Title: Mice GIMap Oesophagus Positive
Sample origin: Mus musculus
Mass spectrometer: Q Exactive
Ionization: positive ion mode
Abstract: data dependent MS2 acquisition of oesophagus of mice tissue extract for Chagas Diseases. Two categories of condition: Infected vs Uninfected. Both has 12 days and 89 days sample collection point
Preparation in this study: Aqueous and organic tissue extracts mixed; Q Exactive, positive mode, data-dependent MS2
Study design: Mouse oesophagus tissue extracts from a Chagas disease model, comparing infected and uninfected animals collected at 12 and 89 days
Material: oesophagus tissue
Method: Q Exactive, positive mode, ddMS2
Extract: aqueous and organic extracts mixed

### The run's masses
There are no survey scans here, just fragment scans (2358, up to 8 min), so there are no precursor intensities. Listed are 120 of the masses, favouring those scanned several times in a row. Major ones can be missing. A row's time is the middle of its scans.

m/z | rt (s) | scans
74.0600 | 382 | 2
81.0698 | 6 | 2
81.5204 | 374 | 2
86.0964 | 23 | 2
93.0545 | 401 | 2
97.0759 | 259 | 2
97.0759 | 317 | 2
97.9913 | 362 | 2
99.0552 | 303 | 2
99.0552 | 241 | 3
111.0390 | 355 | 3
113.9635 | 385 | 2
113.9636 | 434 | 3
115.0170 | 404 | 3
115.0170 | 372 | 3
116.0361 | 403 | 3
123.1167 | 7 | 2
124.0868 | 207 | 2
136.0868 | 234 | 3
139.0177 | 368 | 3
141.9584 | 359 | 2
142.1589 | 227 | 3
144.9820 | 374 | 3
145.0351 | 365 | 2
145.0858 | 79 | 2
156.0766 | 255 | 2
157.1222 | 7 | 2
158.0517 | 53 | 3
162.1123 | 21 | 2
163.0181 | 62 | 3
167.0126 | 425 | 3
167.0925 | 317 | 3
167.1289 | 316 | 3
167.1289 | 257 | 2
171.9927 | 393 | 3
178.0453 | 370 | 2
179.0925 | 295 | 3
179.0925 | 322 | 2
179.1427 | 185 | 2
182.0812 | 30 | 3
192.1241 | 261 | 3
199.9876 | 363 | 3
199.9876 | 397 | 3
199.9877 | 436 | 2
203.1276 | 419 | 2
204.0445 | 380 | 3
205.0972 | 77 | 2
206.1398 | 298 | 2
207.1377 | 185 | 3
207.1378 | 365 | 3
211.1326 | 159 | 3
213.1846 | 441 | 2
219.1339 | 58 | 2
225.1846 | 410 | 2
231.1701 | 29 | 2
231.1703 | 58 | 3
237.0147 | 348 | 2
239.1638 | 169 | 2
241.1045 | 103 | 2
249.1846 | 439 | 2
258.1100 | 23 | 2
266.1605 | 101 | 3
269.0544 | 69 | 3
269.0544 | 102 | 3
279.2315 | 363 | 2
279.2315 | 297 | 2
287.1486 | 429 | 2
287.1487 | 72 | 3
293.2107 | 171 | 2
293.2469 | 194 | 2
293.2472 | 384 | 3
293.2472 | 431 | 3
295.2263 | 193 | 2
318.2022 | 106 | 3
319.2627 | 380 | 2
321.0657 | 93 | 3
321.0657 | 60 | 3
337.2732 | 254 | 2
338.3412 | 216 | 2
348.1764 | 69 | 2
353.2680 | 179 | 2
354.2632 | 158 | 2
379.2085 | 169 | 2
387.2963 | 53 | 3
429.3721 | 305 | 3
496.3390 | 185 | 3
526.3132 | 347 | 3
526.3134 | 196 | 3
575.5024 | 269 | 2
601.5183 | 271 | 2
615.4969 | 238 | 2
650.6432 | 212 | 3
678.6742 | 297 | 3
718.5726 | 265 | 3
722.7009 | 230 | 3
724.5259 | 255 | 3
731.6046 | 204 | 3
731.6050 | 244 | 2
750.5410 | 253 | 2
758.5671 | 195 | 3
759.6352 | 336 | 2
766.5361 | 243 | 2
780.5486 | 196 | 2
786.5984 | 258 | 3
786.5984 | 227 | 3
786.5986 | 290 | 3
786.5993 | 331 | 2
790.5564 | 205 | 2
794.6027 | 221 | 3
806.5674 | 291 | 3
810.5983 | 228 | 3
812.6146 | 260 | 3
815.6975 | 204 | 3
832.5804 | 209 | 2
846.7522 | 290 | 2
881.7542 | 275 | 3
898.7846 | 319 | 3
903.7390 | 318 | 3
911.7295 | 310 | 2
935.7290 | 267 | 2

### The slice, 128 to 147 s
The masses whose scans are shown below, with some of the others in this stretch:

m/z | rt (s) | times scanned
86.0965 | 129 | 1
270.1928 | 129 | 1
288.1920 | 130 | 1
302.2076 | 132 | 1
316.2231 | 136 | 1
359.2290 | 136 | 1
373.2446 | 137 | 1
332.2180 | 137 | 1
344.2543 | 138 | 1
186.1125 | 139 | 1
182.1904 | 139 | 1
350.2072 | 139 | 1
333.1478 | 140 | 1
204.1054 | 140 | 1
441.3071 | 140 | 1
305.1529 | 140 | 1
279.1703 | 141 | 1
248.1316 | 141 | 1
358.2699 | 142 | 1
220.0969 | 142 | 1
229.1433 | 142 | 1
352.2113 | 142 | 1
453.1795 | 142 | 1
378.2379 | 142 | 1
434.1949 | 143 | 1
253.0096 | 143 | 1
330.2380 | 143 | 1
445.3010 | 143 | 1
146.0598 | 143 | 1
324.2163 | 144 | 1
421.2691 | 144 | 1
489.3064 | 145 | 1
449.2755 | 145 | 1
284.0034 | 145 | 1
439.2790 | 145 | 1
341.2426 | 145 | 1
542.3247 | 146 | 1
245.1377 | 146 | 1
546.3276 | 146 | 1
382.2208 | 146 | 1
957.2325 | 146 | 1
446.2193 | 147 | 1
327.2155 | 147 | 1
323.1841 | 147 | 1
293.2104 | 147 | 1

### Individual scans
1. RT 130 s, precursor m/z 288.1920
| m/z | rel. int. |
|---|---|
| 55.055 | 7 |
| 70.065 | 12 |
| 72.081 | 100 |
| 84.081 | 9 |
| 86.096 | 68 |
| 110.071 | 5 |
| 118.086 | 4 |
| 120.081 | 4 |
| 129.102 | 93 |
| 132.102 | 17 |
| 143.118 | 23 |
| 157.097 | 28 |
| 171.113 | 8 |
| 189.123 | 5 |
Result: Ion C13H26N3O4+, likely [M+H]+ of C13H25N3O4; structure open.
Candidates for C13H25N3O4 [M+H]+, with the chance of each: Val-Gly-Ile, CCC(C)C(NC(=O)CNC(=O)C(N)C(C)C)C(=O)O, p=36%; Val-Gly-Leu, CC(C)CC(NC(=O)CNC(=O)C(N)C(C)C)C(=O)O, p=9%; none of these, p=55%
Fragment ions: 55.055 C4H7+; 70.065 C4H8N+; 72.081 C4H10N+; 84.081 C5H10N+; 86.096 C5H12N+; 110.071 C5H8N3+ loss of C8H18O4; 120.081 C8H10N+; 129.102 C6H13N2O+ loss of C7H13NO3; 132.102 C6H14NO2+ loss of C7H12N2O2; 143.118 C7H15N2O+ loss of C6H11NO3; 157.097 C7H13N2O2+ loss of C6H13NO2; 171.113 C8H15N2O2+ loss of C5H11NO2; 189.123 C8H17N2O3+ loss of C5H9NO

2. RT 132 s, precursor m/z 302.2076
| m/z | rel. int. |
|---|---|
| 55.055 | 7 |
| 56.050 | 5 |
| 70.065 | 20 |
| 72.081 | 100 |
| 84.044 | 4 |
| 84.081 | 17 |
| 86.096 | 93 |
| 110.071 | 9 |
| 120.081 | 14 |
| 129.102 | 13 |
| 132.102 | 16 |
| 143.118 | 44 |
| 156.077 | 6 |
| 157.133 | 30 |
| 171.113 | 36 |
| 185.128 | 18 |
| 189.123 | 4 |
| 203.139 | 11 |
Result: Ion C14H28N3O4+, likely [M+H]+ of C14H27N3O4; structure open.
Candidates for C14H27N3O4 [M+H]+, with the chance of each: Ala-Val-Ile, CCC(C)C(NC(=O)C(NC(=O)C(C)N)C(C)C)C(=O)O, p=17%; Ala-Val-Leu, CC(C)CC(NC(=O)C(NC(=O)C(C)N)C(C)C)C(=O)O, p=12%; none of these, p=71%
Fragment ions: 55.055 C4H7+; 56.050 C3H6N+; 70.065 C4H8N+; 72.081 C4H10N+; 84.081 C5H10N+; 86.096 C5H12N+; 110.071 C5H8N3+ loss of C9H20O4; 120.081 C8H10N+; 129.102 C6H13N2O+ loss of C8H15NO3; 132.102 C6H14NO2+ loss of C8H14N2O2; 143.118 C7H15N2O+ loss of C7H13NO3; 156.077 C6H10N3O2+ loss of C8H18O2; 157.133 C8H17N2O+ loss of C6H11NO3; 171.113 C8H15N2O2+ loss of C6H13NO2; 185.128 C9H17N2O2+ loss of C5H11NO2; 203.139 C9H19N2O3+ loss of C5H9NO

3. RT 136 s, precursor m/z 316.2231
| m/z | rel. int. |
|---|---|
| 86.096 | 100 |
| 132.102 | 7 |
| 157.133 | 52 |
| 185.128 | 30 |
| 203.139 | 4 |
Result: Ion C15H30N3O4+, likely [M+H]+ of C15H29N3O4; structure open.
Candidates for C15H29N3O4 [M+H]+, with the chance of each: Ala-Ile-Ile, CCC(C)C(NC(=O)C(NC(=O)C(C)N)C(C)CC)C(=O)O, p=8%; Ala-Ile-Leu, CCC(C)C(NC(=O)C(C)N)C(=O)NC(CC(C)C)C(=O)O, p=6%; Ala-Leu-Ile, CCC(C)C(NC(=O)C(CC(C)C)NC(=O)C(C)N)C(=O)O, p=5%; Ala-Leu-Leu, CC(C)CC(NC(=O)C(CC(C)C)NC(=O)C(C)N)C(=O)O, p=3%; none of these, p=78%
Fragment ions: 86.096 C5H12N+; 132.102 C6H14NO2+ loss of C9H16N2O2; 157.133 C8H17N2O+ loss of C7H13NO3; 185.128 C9H17N2O2+ loss of C6H13NO2

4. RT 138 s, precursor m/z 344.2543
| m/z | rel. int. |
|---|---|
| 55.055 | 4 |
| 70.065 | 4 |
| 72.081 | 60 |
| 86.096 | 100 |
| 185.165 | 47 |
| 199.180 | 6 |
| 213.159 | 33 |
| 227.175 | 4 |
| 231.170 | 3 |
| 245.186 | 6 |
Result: Ion C17H34N3O4+, likely [M+H]+ of C17H33N3O4; structure open.
Candidates for C17H33N3O4 [M+H]+, with the chance of each: Val-Ile-Ile, CCC(C)C(NC(=O)C(NC(=O)C(N)C(C)C)C(C)CC)C(=O)O, p=6%; Val-Ile-Leu, CCC(C)C(NC(=O)C(N)C(C)C)C(=O)NC(CC(C)C)C(=O)O, p=4%; Val-Leu-Ile, CCC(C)C(NC(=O)C(CC(C)C)NC(=O)C(N)C(C)C)C(=O)O, p=3%; none of these, p=87%
Fragment ions: 55.055 C4H7+; 70.065 C4H8N+; 72.081 C4H10N+; 86.096 C5H12N+; 185.165 C10H21N2O+ loss of C7H13NO3; 199.180 C11H23N2O+ loss of C6H11NO3; 213.159 C11H21N2O2+ loss of C6H13NO2; 245.186 C12H25N2O3+ loss of C5H9NO

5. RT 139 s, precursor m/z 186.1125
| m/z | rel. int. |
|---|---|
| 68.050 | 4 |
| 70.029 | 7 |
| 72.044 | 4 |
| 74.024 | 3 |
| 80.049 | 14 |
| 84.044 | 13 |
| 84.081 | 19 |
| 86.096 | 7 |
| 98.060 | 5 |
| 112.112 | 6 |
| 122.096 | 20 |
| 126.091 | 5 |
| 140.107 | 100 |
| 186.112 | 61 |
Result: Composition C9H16NO3+; not identified further.
Fragment ions: 70.029 C3H4NO+ loss of C6H12O2; 80.049 C5H6N+ loss of C4H10O3; 84.044 C4H6NO+ loss of C5H10O2; 84.081 C5H10N+ loss of C4H6O3; 86.096 C5H12N+ loss of C4H4O3; 98.060 C5H8NO+ loss of C4H8O2; 112.112 C7H14N+ loss of C2H2O3; 122.096 C8H12N+ loss of CH2O2 + H2O; 126.091 C7H12NO+ loss of C2H4O2; 140.107 C8H14NO+ loss of CH2O2; 186.112 precursor

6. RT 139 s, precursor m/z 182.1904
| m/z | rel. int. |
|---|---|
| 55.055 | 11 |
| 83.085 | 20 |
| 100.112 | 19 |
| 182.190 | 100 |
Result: Composition C12H24N+; not identified further.
Fragment ions: 55.055 C4H7+ loss of C8H17N; 83.085 C6H11+ loss of C6H13N; 100.112 C6H14N+ loss of C6H10; 182.190 precursor

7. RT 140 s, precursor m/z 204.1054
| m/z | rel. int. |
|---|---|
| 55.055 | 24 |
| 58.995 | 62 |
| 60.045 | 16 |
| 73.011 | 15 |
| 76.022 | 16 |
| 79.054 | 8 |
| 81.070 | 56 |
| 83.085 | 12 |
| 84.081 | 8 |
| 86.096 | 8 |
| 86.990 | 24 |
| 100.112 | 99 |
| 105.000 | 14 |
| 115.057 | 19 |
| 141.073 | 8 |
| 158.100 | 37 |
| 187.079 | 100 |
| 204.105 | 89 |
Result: Ion C9H18NO2S+, likely [M+H]+ of C9H17NO2S; structure open.
Candidates for C9H17NO2S [M+H]+, with the chance of each: 2-pentyl-1,3-thiazolidine-4-carboxylic acid, CCCCCC1NC(C(=O)O)CS1, p=27%; 2-pentan-2-yl-1,3-thiazolidine-4-carboxylic acid, CCCC(C)C1NC(C(=O)O)CS1, p=12%; CC(C)CCC1NC(C(=O)O)CS1 (in silico), p=4%; CCC(C)CC1NC(C(=O)O)CS1 (in silico), p=3%; none of these, p=54%
Fragment ions: 55.055 C4H7+ loss of C5H11NO2S; 58.995 C2H3S+ loss of C7H15NO2; 60.045 C2H6NO+ loss of C7H12OS; 73.011 C3H5S+ loss of C6H13NO2; 76.022 C2H6NS+ loss of C7H12O2; 79.054 C6H7+; 81.070 C6H9+ loss of C3H9NO2S; 83.085 C6H11+ loss of C3H7NO2S; 84.081 C5H10N+ loss of C4H8O2S; 86.096 C5H12N+ loss of C4H6O2S; 86.990 C3H3OS+ loss of C6H15NO; 100.112 C6H14N+ loss of C3H4O2S; 105.000 C3H5O2S+ loss of C6H13N; 115.057 C6H11S+ loss of C3H7NO2; 141.073 C8H13S+ loss of CH5NO2; 158.100 C8H16NS+ loss of CH2O2; 187.079 C9H15O2S+ loss of NH3; 204.105 precursor

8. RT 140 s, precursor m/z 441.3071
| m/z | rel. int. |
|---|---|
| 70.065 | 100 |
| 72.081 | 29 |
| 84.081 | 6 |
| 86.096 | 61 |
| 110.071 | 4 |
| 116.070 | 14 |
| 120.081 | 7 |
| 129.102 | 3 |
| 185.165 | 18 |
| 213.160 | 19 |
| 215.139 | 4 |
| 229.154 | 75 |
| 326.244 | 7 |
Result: Ion C22H41N4O5+, likely [M+H]+ of C22H40N4O5; structure open. Likely class: Polypeptides.
Fragment ions: 70.065 C4H8N+; 72.081 C4H10N+; 84.081 C5H10N+; 86.096 C5H12N+; 116.070 C5H10NO2+; 120.081 C8H10N+; 185.165 C10H21N2O+; 213.160 C11H21N2O2+; 229.154 C11H21N2O3+; 326.244 C17H32N3O3+ loss of C5H9NO2

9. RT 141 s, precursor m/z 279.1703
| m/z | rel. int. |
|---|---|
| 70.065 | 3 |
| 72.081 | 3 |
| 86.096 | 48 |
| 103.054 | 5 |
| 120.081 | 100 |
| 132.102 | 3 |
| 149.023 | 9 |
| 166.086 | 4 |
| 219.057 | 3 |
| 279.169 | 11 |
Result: Putatively H-Leu-Phe-OH (C15H22N2O3, [M+H]+): CC(C)CC(N)C(=O)NC(Cc1ccccc1)C(=O)O Alternative with the same formula: H-Phe-Leu-OH (CC(C)CC(NC(=O)C(N)Cc1ccccc1)C(=O)O).
Fragment ions: 86.096 C5H12N+ loss of C10H11NO3; 103.054 C8H7+ loss of C7H16N2O3; 120.081 C8H10N+ loss of C7H13NO3; 166.086 C9H12NO2+ loss of C6H11NO; 279.169 precursor

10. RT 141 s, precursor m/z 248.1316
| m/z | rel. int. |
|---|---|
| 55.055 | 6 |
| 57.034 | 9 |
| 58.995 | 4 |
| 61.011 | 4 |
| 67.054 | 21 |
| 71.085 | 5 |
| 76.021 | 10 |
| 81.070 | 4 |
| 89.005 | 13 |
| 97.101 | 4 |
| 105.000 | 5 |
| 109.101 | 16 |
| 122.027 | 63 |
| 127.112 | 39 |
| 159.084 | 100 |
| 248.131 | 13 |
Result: Ion C11H22NO3S+, likely [M+H]+ of C11H21NO3S; structure open. Likely class: Carboxylic acids and derivatives.
Candidates for C11H21NO3S [M+H]+, with the chance of each: CCCCCC(=O)CCSCC(N)C(=O)O (in silico), p=16%; none of these, p=84%
Fragment ions: 55.055 C4H7+ loss of C7H15NO3S; 57.034 C3H5O+ loss of C8H17NO2S; 58.995 C2H3S+ loss of C9H19NO3; 67.054 C5H7+ loss of C6H15NO3S; 71.085 C5H11+ loss of C6H11NO3S; 76.021 C2H6NS+ loss of C9H16O3; 89.005 C3H5OS+ loss of C8H17NO2; 97.101 C7H13+ loss of C4H9NO3S; 105.000 C3H5O2S+ loss of C8H17NO; 109.101 C8H13+ loss of C3H9NO3S; 122.027 C3H8NO2S+ loss of C8H14O; 127.112 C8H15O+ loss of C3H7NO2S; 159.084 C8H15OS+ loss of C3H7NO2; 248.131 precursor

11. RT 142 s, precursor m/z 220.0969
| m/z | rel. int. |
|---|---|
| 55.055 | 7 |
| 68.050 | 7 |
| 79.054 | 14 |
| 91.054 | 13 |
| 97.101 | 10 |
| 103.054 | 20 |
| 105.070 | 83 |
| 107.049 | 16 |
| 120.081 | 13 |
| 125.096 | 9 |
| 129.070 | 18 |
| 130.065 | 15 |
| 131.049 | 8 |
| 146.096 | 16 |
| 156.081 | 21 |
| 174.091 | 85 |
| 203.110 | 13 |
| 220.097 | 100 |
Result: Composition C12H14NO3+; not identified further. Likely class: Carboxylic acids and derivatives.
Fragment ions: 55.055 C4H7+ loss of C8H7NO3; 68.050 C4H6N+ loss of C8H8O3; 79.054 C6H7+ loss of C6H7NO3; 91.054 C7H7+ loss of C5H7NO3; 103.054 C8H7+ loss of C4H7NO3; 105.070 C8H9+ loss of C4H5NO3; 107.049 C7H7O+ loss of C5H7NO2; 120.081 C8H10N+ loss of C4H4O3; 129.070 C10H9+ loss of C2H5NO3; 130.065 C9H8N+ loss of C3H6O3; 131.049 C9H7O+ loss of C3H7NO2; 146.096 C10H12N+ loss of C2H2O3; 156.081 C11H10N+ loss of CH2O2 + H2O; 174.091 C11H12NO+ loss of CH2O2; 220.097 precursor

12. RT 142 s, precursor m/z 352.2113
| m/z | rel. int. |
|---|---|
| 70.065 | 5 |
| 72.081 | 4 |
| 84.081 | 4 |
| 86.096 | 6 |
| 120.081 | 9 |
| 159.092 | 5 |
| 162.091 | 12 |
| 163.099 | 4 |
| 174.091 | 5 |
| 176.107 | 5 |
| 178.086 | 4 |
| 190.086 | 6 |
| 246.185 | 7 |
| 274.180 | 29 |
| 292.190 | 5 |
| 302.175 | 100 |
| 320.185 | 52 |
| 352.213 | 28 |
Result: Ion C19H30NO5+, likely [M+H]+ of C19H29NO5; structure open.
Fragment ions: 70.065 C4H8N+; 86.096 C5H12N+; 120.081 C8H10N+; 162.091 C10H12NO+ loss of C9H18O4; 174.091 C11H12NO+ loss of C8H18O4; 176.107 C11H14NO+ loss of C8H16O4; 178.086 C10H12NO2+ loss of C9H18O3; 190.086 C11H12NO2+ loss of C8H18O3; 246.185 C16H24NO+ loss of C3H6O4; 274.180 C17H24NO2+ loss of C2H6O3; 292.190 C17H26NO3+ loss of C2H4O2; 302.175 C18H24NO3+; 320.185 C18H26NO4+ loss of CH4O; 352.213 precursor

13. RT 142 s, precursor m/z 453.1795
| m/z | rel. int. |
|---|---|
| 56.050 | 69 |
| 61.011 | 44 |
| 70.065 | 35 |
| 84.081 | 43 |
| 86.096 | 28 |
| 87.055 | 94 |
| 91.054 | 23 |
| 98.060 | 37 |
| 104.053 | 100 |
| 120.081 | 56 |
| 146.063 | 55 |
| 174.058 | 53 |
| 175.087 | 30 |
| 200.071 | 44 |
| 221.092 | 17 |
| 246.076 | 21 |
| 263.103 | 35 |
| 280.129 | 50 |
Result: Ion C20H29N4O6S+, likely [M+H]+ of C20H28N4O6S; structure open.
Candidates for C20H28N4O6S [M+H]+, with the chance of each: CSCCC(NC(C)=O)C(=O)NC(CC(N)=O)C(=O)NC(Cc1ccccc1)C(=O)O (in silico), p=23%; none of these, p=77%
Fragment ions: 56.050 C3H6N+; 61.011 C2H5S+; 70.065 C4H8N+; 84.081 C5H10N+; 86.096 C5H12N+; 87.055 C3H7N2O+; 91.054 C7H7+; 98.060 C5H8NO+; 104.053 C4H10NS+; 120.081 C8H10N+; 146.063 C6H12NOS+; 174.058 C7H12NO2S+; 175.087 C10H11N2O+; 221.092 C11H13N2O3+; 263.103 C13H15N2O4+ loss of C7H14N2O2S; 280.129 C13H18N3O4+ loss of C7H11NO2S

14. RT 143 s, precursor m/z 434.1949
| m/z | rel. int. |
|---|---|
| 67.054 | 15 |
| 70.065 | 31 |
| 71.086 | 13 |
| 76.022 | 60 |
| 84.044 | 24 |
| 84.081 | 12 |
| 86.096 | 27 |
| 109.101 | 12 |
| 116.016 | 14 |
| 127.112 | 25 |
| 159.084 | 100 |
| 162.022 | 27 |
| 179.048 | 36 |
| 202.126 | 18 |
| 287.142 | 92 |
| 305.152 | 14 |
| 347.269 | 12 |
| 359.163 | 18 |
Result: Ion C18H32N3O7S+, likely [M+H]+ of C18H31N3O7S; structure open.
Candidates for C18H31N3O7S [M+H]+, with the chance of each: CCCCCC(=O)CCSCC(NC(=O)CCC(N)C(=O)O)C(=O)NCC(=O)O (in silico), p=21%; none of these, p=79%
Fragment ions: 67.054 C5H7+; 70.065 C4H8N+; 71.086 C5H11+; 76.022 C2H6NS+; 84.044 C4H6NO+; 84.081 C5H10N+; 86.096 C5H12N+; 109.101 C8H13+; 116.016 C4H6NOS+; 127.112 C8H15O+; 159.084 C8H15OS+; 162.022 C5H8NO3S+; 202.126 C10H20NOS+; 287.142 C13H23N2O3S+ loss of C5H9NO4; 305.152 C13H25N2O4S+ loss of C5H7NO3; 359.163 C16H27N2O5S+ loss of C2H5NO2

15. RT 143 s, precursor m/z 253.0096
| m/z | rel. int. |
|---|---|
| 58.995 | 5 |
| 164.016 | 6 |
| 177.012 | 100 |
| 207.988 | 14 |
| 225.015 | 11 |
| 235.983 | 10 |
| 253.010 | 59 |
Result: Tentatively Oc1ccc2nc(C3=NC(O)CS3)sc2c1 (C10H8N2O2S2, [M+H]+). Likely class: Benzothiazoles.
Candidates for C10H8N2O2S2 [M+H]+, with the chance of each: Oc1ccc2nc(C3=NC(O)CS3)sc2c1, p=63%; Oc1cccc2sc(C3=NC(O)CS3)nc12 (in silico), p=3%; none of these, p=34%
Fragment ions: 58.995 C2H3S+ loss of C8H6N2O2S; 164.016 C8H6NOS+ loss of C2H3NOS; 177.012 C8H5N2OS+ loss of C2H4OS; 207.988 C9H6NOS2+ loss of CH3NO; 225.015 C9H9N2OS2+ loss of CO; 235.983 C10H6NO2S2+ loss of NH3; 253.010 precursor

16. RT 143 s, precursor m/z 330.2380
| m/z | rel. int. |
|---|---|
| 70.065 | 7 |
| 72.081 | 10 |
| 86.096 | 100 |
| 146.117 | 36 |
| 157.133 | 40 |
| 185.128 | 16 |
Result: Ion C16H32N3O4+, likely [M+H]+ of C16H31N3O4; structure open.
Fragment ions: 70.065 C4H8N+; 72.081 C4H10N+; 86.096 C5H12N+; 146.117 C7H16NO2+ loss of C9H16N2O2; 157.133 C8H17N2O+ loss of C8H15NO3; 185.128 C9H17N2O2+ loss of C7H15NO2

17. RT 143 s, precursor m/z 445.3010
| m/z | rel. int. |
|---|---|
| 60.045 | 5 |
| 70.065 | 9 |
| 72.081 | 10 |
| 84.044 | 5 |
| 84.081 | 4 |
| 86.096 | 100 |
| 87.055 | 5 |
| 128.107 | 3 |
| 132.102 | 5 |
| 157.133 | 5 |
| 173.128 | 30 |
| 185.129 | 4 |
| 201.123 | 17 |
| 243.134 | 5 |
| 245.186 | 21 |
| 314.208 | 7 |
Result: Ion C21H41N4O6+, likely [M+H]+ of C21H40N4O6; structure open.
Fragment ions: 60.045 C2H6NO+; 70.065 C4H8N+; 72.081 C4H10N+; 84.044 C4H6NO+; 84.081 C5H10N+; 86.096 C5H12N+; 87.055 C3H7N2O+; 132.102 C6H14NO2+; 157.133 C8H17N2O+; 173.128 C8H17N2O2+; 201.123 C9H17N2O3+; 243.134 C11H19N2O4+; 245.186 C12H25N2O3+

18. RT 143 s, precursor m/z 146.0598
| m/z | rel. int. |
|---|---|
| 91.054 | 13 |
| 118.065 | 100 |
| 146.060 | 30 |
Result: Composition C9H8NO+; not identified further.
Fragment ions: 91.054 C7H7+ loss of C2HNO; 118.065 C8H8N+ loss of CO; 146.060 precursor

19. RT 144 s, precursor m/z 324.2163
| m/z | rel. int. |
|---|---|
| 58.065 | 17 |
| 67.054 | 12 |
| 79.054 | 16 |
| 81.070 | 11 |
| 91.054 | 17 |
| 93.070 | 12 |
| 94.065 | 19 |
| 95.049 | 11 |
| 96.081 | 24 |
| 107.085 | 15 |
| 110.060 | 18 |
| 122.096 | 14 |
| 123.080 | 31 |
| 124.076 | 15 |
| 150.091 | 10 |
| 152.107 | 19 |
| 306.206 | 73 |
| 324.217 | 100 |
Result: Ion C18H30NO4+, likely [M+H]+ of C18H29NO4; structure open.
Fragment ions: 58.065 C3H8N+; 67.054 C5H7+; 79.054 C6H7+; 81.070 C6H9+; 91.054 C7H7+; 93.070 C7H9+; 94.065 C6H8N+; 95.049 C6H7O+; 96.081 C6H10N+; 107.085 C8H11+; 110.060 C6H8NO+; 122.096 C8H12N+; 123.080 C8H11O+; 124.076 C7H10NO+; 150.091 C9H12NO+ loss of C9H18O3; 152.107 C9H14NO+ loss of C9H16O3; 306.206 C18H28NO3+ loss of H2O; 324.217 precursor

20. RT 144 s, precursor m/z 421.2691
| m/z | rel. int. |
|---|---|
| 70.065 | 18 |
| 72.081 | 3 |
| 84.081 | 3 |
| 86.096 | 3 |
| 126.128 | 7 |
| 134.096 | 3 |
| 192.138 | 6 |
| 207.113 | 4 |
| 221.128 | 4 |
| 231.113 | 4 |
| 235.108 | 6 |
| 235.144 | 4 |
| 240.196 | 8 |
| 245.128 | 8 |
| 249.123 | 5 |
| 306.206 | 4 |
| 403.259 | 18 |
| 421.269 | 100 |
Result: Composition C23H37N2O5+; not identified further.
Fragment ions: 70.065 C4H8N+; 72.081 C4H10N+; 84.081 C5H10N+; 86.096 C5H12N+; 126.128 C8H16N+; 134.096 C9H12N+; 192.138 C12H18NO+; 207.113 C11H15N2O2+; 221.128 C12H17N2O2+; 231.113 C13H15N2O2+ loss of C10H22O3; 235.108 C12H15N2O3+ loss of C11H22O2; 235.144 C13H19N2O2+ loss of C10H18O3; 240.196 C14H26NO2+ loss of C9H11NO3; 245.128 C14H17N2O2+ loss of C9H20O3; 249.123 C13H17N2O3+ loss of C10H20O2; 306.206 C18H28NO3+ loss of C5H9NO2; 403.259 C23H35N2O4+ loss of H2O; 421.269 precursor

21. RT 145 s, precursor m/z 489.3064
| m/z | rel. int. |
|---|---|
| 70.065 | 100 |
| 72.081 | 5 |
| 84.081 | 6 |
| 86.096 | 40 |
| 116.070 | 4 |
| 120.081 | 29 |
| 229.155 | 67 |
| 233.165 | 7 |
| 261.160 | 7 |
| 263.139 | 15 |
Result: Composition C26H41N4O5+; not identified further.
Fragment ions: 70.065 C4H8N+; 72.081 C4H10N+; 84.081 C5H10N+; 86.096 C5H12N+; 116.070 C5H10NO2+; 120.081 C8H10N+; 229.155 C11H21N2O3+; 233.165 C14H21N2O+; 261.160 C15H21N2O2+; 263.139 C14H19N2O3+

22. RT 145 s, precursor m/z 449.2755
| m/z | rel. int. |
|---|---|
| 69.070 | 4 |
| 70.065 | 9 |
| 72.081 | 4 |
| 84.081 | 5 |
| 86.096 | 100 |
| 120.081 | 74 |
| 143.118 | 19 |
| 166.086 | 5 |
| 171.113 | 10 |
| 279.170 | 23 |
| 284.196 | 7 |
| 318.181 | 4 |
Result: Ion C23H37N4O5+, likely [M+H]+ of C23H36N4O5; structure open.
Fragment ions: 70.065 C4H8N+; 84.081 C5H10N+; 86.096 C5H12N+; 120.081 C8H10N+; 143.118 C7H15N2O+; 166.086 C9H12NO2+; 171.113 C8H15N2O2+; 279.170 C15H23N2O3+ loss of C8H14N2O2; 284.196 C14H26N3O3+ loss of C9H11NO2

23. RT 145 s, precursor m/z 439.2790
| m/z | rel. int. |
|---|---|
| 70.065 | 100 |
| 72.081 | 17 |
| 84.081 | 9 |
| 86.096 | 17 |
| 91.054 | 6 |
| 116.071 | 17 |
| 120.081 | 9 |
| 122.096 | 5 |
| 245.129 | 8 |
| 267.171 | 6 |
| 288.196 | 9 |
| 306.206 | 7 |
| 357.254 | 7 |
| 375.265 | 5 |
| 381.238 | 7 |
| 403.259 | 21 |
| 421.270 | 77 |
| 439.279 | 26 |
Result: Best ion formula, uncertain: C23H39N2O6+.
Fragment ions: 70.065 C4H8N+; 72.081 C4H10N+; 84.081 C5H10N+; 86.096 C5H12N+; 91.054 C7H7+; 116.071 C5H10NO2+; 120.081 C8H10N+; 122.096 C8H12N+; 267.171 C14H23N2O3+ loss of C9H16O3; 288.196 C18H26NO2+ loss of C5H13NO4; 306.206 C18H28NO3+ loss of C5H11NO3; 357.254 C22H33N2O2+; 375.265 C22H35N2O3+ loss of CH2O2 + H2O; 381.238 C20H33N2O5+ loss of C3H6O; 403.259 C23H35N2O4+ loss of 2 H2O; 421.270 C23H37N2O5+ loss of H2O; 439.279 precursor

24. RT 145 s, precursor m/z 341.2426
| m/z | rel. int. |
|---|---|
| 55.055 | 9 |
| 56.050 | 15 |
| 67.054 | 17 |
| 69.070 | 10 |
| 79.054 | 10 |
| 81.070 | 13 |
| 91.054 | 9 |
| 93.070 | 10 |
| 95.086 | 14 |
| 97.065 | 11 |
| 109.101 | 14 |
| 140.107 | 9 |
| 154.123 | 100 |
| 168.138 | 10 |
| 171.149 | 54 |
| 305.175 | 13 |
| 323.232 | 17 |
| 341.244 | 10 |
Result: Composition C18H33N2O4+; not identified further.
Fragment ions: 55.055 C4H7+; 56.050 C3H6N+; 67.054 C5H7+; 69.070 C5H9+; 79.054 C6H7+; 81.070 C6H9+; 91.054 C7H7+; 93.070 C7H9+; 95.086 C7H11+; 97.065 C6H9O+; 109.101 C8H13+; 140.107 C8H14NO+; 154.123 C9H16NO+ loss of C9H17NO3; 168.138 C10H18NO+ loss of C8H15NO3; 171.149 C9H19N2O+ loss of C9H14O3; 323.232 C18H31N2O3+ loss of H2O; 341.244 precursor

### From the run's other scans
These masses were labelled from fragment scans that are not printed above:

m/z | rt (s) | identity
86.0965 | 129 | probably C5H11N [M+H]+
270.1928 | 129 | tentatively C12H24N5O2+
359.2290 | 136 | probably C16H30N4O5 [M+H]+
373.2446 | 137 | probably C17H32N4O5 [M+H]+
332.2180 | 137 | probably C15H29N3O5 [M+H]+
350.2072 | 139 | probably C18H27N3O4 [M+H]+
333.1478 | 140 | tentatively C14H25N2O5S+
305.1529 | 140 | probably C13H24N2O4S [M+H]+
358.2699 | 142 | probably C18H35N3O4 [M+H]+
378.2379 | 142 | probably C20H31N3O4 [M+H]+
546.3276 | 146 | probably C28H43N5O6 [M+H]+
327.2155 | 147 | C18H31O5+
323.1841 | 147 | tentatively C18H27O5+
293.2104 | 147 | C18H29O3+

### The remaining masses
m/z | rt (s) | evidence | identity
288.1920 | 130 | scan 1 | probably C13H25N3O4 [M+H]+
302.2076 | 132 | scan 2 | probably C14H27N3O4 [M+H]+
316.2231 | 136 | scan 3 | probably C15H29N3O4 [M+H]+
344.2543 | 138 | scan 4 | probably C17H33N3O4 [M+H]+
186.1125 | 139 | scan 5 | C9H16NO3+
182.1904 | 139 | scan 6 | C12H24N+
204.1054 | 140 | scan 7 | probably C9H17NO2S [M+H]+
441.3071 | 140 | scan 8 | probably C22H40N4O5 [M+H]+
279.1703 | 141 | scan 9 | putatively H-Leu-Phe-OH or an isomer, C15H22N2O3 [M+H]+
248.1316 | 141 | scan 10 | probably C11H21NO3S [M+H]+
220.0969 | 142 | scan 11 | C12H14NO3+
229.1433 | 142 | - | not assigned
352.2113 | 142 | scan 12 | probably C19H29NO5 [M+H]+
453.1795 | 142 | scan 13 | probably C20H28N4O6S [M+H]+
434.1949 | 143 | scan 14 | probably C18H31N3O7S [M+H]+
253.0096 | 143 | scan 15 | tentatively Oc1ccc2nc(C3=NC(O)CS3)sc2c1, C10H8N2O2S2 [M+H]+
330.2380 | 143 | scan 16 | probably C16H31N3O4 [M+H]+
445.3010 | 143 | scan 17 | probably C21H40N4O6 [M+H]+
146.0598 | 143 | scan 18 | C9H8NO+
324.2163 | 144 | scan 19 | probably C18H29NO4 [M+H]+
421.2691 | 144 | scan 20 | C23H37N2O5+
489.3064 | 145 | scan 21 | C26H41N4O5+
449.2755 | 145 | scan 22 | probably C23H36N4O5 [M+H]+
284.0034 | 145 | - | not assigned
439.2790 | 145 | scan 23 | tentatively C23H39N2O6+
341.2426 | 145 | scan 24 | C18H33N2O4+
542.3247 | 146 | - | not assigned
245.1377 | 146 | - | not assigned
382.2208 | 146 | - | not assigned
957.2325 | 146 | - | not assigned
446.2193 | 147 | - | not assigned